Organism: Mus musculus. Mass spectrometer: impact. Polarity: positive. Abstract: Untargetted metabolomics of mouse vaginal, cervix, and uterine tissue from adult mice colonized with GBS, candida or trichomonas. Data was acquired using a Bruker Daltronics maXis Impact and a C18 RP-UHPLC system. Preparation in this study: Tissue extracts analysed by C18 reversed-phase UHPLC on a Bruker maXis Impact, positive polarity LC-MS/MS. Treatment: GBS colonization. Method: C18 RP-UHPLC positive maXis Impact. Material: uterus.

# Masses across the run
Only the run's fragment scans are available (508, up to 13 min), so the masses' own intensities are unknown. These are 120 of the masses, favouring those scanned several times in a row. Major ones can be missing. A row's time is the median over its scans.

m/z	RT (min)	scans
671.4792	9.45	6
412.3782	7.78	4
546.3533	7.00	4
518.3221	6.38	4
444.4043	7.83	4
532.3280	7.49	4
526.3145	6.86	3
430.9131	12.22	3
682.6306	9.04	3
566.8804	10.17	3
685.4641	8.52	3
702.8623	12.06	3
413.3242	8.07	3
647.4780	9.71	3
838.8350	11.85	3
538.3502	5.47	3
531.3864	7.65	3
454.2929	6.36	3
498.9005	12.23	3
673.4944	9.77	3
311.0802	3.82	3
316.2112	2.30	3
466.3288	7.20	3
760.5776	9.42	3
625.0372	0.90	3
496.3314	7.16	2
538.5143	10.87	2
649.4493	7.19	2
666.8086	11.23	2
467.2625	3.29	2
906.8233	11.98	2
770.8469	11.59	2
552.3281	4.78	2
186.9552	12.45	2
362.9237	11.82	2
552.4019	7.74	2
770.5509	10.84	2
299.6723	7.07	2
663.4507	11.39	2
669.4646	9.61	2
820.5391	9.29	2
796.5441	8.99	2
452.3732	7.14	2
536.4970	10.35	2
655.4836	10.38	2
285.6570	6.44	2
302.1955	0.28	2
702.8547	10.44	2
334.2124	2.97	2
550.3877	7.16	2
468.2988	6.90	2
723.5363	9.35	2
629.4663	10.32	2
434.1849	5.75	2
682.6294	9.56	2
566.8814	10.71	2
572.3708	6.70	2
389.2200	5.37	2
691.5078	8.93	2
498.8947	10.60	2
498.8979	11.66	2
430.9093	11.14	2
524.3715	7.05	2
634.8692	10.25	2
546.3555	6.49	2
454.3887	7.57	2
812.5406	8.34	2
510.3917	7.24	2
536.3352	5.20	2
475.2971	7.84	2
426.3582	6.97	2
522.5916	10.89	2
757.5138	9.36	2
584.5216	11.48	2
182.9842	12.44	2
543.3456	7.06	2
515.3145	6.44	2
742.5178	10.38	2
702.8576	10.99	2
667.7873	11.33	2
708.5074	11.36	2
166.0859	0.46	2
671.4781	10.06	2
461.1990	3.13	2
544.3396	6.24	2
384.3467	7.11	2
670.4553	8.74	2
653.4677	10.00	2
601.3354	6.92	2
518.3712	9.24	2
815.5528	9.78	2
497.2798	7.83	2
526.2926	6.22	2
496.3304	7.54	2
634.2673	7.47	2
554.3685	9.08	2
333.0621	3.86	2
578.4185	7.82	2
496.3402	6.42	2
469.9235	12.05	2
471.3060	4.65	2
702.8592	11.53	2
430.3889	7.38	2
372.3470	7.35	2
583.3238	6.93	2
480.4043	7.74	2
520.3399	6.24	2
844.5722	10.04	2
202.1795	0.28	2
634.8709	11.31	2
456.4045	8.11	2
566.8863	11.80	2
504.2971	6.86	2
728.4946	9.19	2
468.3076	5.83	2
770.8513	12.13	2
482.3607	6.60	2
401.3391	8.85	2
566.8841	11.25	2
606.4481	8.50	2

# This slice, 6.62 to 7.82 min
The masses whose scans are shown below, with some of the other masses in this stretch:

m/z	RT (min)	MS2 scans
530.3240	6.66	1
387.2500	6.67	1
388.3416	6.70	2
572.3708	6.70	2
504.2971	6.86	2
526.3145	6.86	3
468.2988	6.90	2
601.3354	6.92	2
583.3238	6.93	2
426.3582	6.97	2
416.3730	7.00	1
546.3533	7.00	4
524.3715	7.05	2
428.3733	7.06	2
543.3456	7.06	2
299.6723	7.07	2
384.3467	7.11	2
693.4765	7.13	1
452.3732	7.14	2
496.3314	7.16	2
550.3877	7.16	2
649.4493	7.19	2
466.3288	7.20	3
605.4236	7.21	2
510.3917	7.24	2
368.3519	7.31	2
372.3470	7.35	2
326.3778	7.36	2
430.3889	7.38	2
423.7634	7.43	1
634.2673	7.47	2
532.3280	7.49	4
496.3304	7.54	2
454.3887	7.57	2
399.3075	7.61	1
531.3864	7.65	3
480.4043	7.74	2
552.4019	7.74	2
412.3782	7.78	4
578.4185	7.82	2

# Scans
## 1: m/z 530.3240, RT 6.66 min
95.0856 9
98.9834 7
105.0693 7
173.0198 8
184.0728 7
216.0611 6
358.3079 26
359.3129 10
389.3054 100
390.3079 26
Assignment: Ion formula C27H49NO7P+; adduct and structure open. Confidence 1.00.
Peak assignments:
95.0856: C7H11+
98.9834: H4O4P+
105.0693: C8H9+
389.3054: C25H41O3+ loss of C2H8NO4P

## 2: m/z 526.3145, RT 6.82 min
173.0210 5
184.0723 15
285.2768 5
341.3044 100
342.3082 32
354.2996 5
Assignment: A weak lead: LPS 18:0, C24H48NO9P, [M+H]+. Confidence 0.59.
Peak assignments:
173.0210: C3H10O6P+
341.3044: C21H41O3+ loss of C3H8NO6P
354.2996: C21H40NO3+ loss of C3H9O6P

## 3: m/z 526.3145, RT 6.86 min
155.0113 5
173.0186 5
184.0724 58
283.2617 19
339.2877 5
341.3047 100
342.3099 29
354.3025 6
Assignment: A weak lead: LPS 18:0, C24H48NO9P, [M+H]+. Confidence 0.56.
Peak assignments:
155.0113: C3H8O5P+
283.2617: C18H35O2+
339.2877: C21H39O3+ loss of C3H10NO6P
341.3047: C21H41O3+ loss of C3H8NO6P

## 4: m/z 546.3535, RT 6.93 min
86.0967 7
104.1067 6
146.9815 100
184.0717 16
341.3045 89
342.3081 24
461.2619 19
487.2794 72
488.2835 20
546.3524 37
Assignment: Probably LPC 18:0, C26H54NO7P, as [M+Na]+. Confidence 0.77.
Peak assignments:
86.0967: C5H12N+
104.1067: C5H14NO+
146.9815: C2H5NaO4P+
341.3045: C21H41O3+
461.2619: C21H43NaO7P+ loss of C5H11N
487.2794: C23H45NaO7P+ loss of C3H9N
546.3524: C26H54NNaO7P+ precursor

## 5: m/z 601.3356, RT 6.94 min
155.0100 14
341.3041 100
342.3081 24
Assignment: Probably LPI 18:0, C27H53O12P, as [M+H]+. Confidence 0.78.
Peak assignments:
155.0100: C3H8O5P+
341.3041: C21H41O3+

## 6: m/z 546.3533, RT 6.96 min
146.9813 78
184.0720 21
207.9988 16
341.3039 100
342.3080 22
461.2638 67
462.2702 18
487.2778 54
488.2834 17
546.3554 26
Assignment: Probably LPC 18:0, C26H54NO7P, as [M+Na]+. Confidence 0.77.
Peak assignments:
146.9813: C2H5NaO4P+
207.9988: C3H8NNaO6P+
341.3039: C21H41O3+
461.2638: C21H43NaO7P+ loss of C5H11N
487.2778: C23H45NaO7P+ loss of C3H9N
546.3554: C26H54NNaO7P+ precursor

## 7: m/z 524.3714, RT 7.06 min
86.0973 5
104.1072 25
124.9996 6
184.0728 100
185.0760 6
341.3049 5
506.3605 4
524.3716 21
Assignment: Comes out with scan 4, and the two masses fit one molecule, C26H54NO7P, as [M+Na]+ there and [M+H]+ here. Lipid: LPC 18:0 (C26H54NO7P, [M+H]+). Branching and the place of the chain on the backbone are not determined.
Peak assignments:
86.0973: C5H12N+
104.1072: C5H14NO+
124.9996: C2H6O4P+
341.3049: C21H41O3+ loss of C5H14NO4P
506.3605: C26H53NO6P+ loss of H2O
524.3716: C26H55NO7P+ precursor

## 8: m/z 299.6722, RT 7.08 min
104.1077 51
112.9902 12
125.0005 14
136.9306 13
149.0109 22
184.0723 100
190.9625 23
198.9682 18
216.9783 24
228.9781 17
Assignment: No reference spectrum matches. Formula: undetermined.

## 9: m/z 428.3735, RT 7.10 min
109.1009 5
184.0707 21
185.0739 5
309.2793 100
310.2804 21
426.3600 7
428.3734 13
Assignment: [M]+ of C25H50NO4; a weak lead is CCCCCCCCC=CCCCCCCCC(=O)OCC[N+](C)(CCO)CCO or something close to it. Confidence 0.57.
Peak assignments:
109.1009: C8H13+
309.2793: C20H37O2+ loss of C5H13NO2
428.3734: C25H50NO4+ precursor

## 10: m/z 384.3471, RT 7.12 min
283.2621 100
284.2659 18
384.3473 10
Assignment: Tentative composition C23H46NO3+. Confidence 0.85.
Peak assignments:
283.2621: C18H35O2+ loss of C5H11NO
384.3473: C23H46NO3+ precursor

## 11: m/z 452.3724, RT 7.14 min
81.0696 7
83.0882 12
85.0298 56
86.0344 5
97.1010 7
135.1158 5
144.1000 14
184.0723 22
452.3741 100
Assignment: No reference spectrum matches. Formula: undetermined. By mass alone: 97.1010 C7H13+, 81.0696 C6H9+.

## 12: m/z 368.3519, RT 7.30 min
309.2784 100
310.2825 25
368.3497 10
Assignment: A weak lead: FA 18:1 ester of choline, C23H46NO2, [M]+. Confidence 0.64.
Peak assignments:
309.2784: C20H37O2+ loss of C3H9N
368.3497: C23H46NO2+ precursor

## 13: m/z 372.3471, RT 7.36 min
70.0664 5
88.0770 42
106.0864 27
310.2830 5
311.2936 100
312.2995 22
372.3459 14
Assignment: Likely formula C22H45NO3 ([M+H]+, ion C22H46NO3+). A better scan would help confirm this. Confidence 0.74.
Possible structures for C22H45NO3 [M+H]+ (probability):
0.19 N,N-bis(2-hydroxyethyl)octadecanamide, CCCCCCCCCCCCCCCCCC(=O)N(CCO)CCO
0.04 2-(2-aminoethoxy)ethyl octadecanoate, CCCCCCCCCCCCCCCCCC(=O)OCCOCCN
0.77 other
Peak assignments:
106.0864: C4H12NO2+
311.2936: C20H39O2+ loss of C2H7NO
372.3459: C22H46NO3+ precursor

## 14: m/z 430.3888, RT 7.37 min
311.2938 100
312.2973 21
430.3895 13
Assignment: [M]+ of C25H52NO4; a weak lead is bis(2-hydroxyethyl)-methyl-(2-octadecanoyloxyethyl)azanium, CCCCCCCCCCCCCCCCCC(=O)OCC[N+](C)(CCO)CCO or something close to it. Confidence 0.62.
Peak assignments:
311.2938: C20H39O2+ loss of C5H13NO2
430.3895: C25H52NO4+ precursor

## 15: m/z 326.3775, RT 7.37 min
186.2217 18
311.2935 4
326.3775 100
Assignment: Likely Didecyl-dimethylammonium, CCCCCCCCCC[N+](C)(C)CCCCCCCCCC or a close isomer (C22H48N, [M]+). Confidence 0.78. Class: Organonitrogen compounds. A better scan would help confirm this.
Peak assignments:
186.2217: C12H28N+ loss of C10H20
326.3775: C22H48N+ precursor

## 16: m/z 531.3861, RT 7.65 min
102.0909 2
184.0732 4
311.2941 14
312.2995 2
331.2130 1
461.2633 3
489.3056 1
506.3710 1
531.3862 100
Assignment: Tentative composition C27H56NaO8+. This ion alone may not settle the call. Confidence 0.74.
Peak assignments:
311.2941: C20H39O2+
531.3862: C27H56NaO8+ precursor

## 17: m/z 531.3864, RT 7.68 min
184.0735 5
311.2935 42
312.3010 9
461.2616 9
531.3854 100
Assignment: Tentative composition C27H56NaO8+. This ion alone may not settle the call. Confidence 0.71.
Peak assignments:
311.2935: C20H39O2+
531.3854: C27H56NaO8+ precursor

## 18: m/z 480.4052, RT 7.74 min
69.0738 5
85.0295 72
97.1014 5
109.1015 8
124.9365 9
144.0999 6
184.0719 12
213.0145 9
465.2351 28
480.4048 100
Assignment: Tentative composition C29H54NO4+.

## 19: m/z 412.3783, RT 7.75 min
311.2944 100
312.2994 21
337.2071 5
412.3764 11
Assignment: Tentative composition C25H50NO3+. Confidence 0.74.
Possible structures for C25H50NO3 [M]+ (probability):
0.24 2-(4-methylmorpholin-4-ium-4-yl)ethyl octadecanoate, CCCCCCCCCCCCCCCCCC(=O)OCC[N+]1(C)CCOCC1
0.76 other
Peak assignments:
311.2944: C20H39O2+ loss of C5H11NO
412.3764: C25H50NO3+ precursor

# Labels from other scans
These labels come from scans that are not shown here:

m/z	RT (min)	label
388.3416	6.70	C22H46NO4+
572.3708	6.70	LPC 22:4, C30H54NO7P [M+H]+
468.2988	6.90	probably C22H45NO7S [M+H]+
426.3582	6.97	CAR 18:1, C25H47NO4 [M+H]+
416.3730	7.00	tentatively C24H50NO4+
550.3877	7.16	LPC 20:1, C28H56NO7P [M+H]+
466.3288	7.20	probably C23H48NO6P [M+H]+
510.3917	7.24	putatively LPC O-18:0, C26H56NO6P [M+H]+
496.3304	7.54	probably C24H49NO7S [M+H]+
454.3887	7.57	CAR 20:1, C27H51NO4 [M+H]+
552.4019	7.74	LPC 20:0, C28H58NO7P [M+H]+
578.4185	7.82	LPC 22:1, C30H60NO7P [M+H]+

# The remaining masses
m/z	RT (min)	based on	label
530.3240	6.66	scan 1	C27H49NO7P+
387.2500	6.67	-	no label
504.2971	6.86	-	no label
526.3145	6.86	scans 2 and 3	tentatively LPS 18:0, C24H48NO9P [M+H]+
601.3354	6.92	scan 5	likely LPI 18:0, C27H53O12P [M+H]+
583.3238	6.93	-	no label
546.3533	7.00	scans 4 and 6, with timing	probably [M+Na]+ of the molecule that gives 524.3715 (LPC 18:0)
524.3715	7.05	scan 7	LPC 18:0, C26H54NO7P [M+H]+
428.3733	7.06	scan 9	tentatively CCCCCCCCC=CCCCCCCCC(=O)OCC[N+](C)(CCO)CCO or an isomer, C25H50NO4 [M]+, usually a lab contaminant
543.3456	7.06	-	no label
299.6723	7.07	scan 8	no label
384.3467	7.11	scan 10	tentatively C23H46NO3+
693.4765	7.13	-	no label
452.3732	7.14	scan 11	no label
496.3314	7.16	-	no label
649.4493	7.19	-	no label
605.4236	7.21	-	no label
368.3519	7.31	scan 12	tentatively FA 18:1 ester of choline, C23H46NO2 [M]+
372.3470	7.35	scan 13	probably C22H45NO3 [M+H]+
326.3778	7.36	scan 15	likely Didecyl-dimethylammonium or an isomer, C22H48N [M]+, usually a lab contaminant
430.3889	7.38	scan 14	tentatively bis(2-hydroxyethyl)-methyl-(2-octadecanoyloxyethyl)azanium or an isomer, C25H52NO4 [M]+, usually a lab contaminant
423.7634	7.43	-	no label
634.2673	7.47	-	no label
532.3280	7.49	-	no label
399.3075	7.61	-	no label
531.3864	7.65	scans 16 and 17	tentatively C27H56NaO8+
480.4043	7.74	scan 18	tentatively C29H54NO4+
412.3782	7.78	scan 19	tentatively C25H50NO3+

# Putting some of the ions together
- At 7.05 min, 2 masses probably come from one molecule, LPC 18:0 (C26H54NO7P): 524.3715 [M+H]+ and 546.3533 [M+Na]+.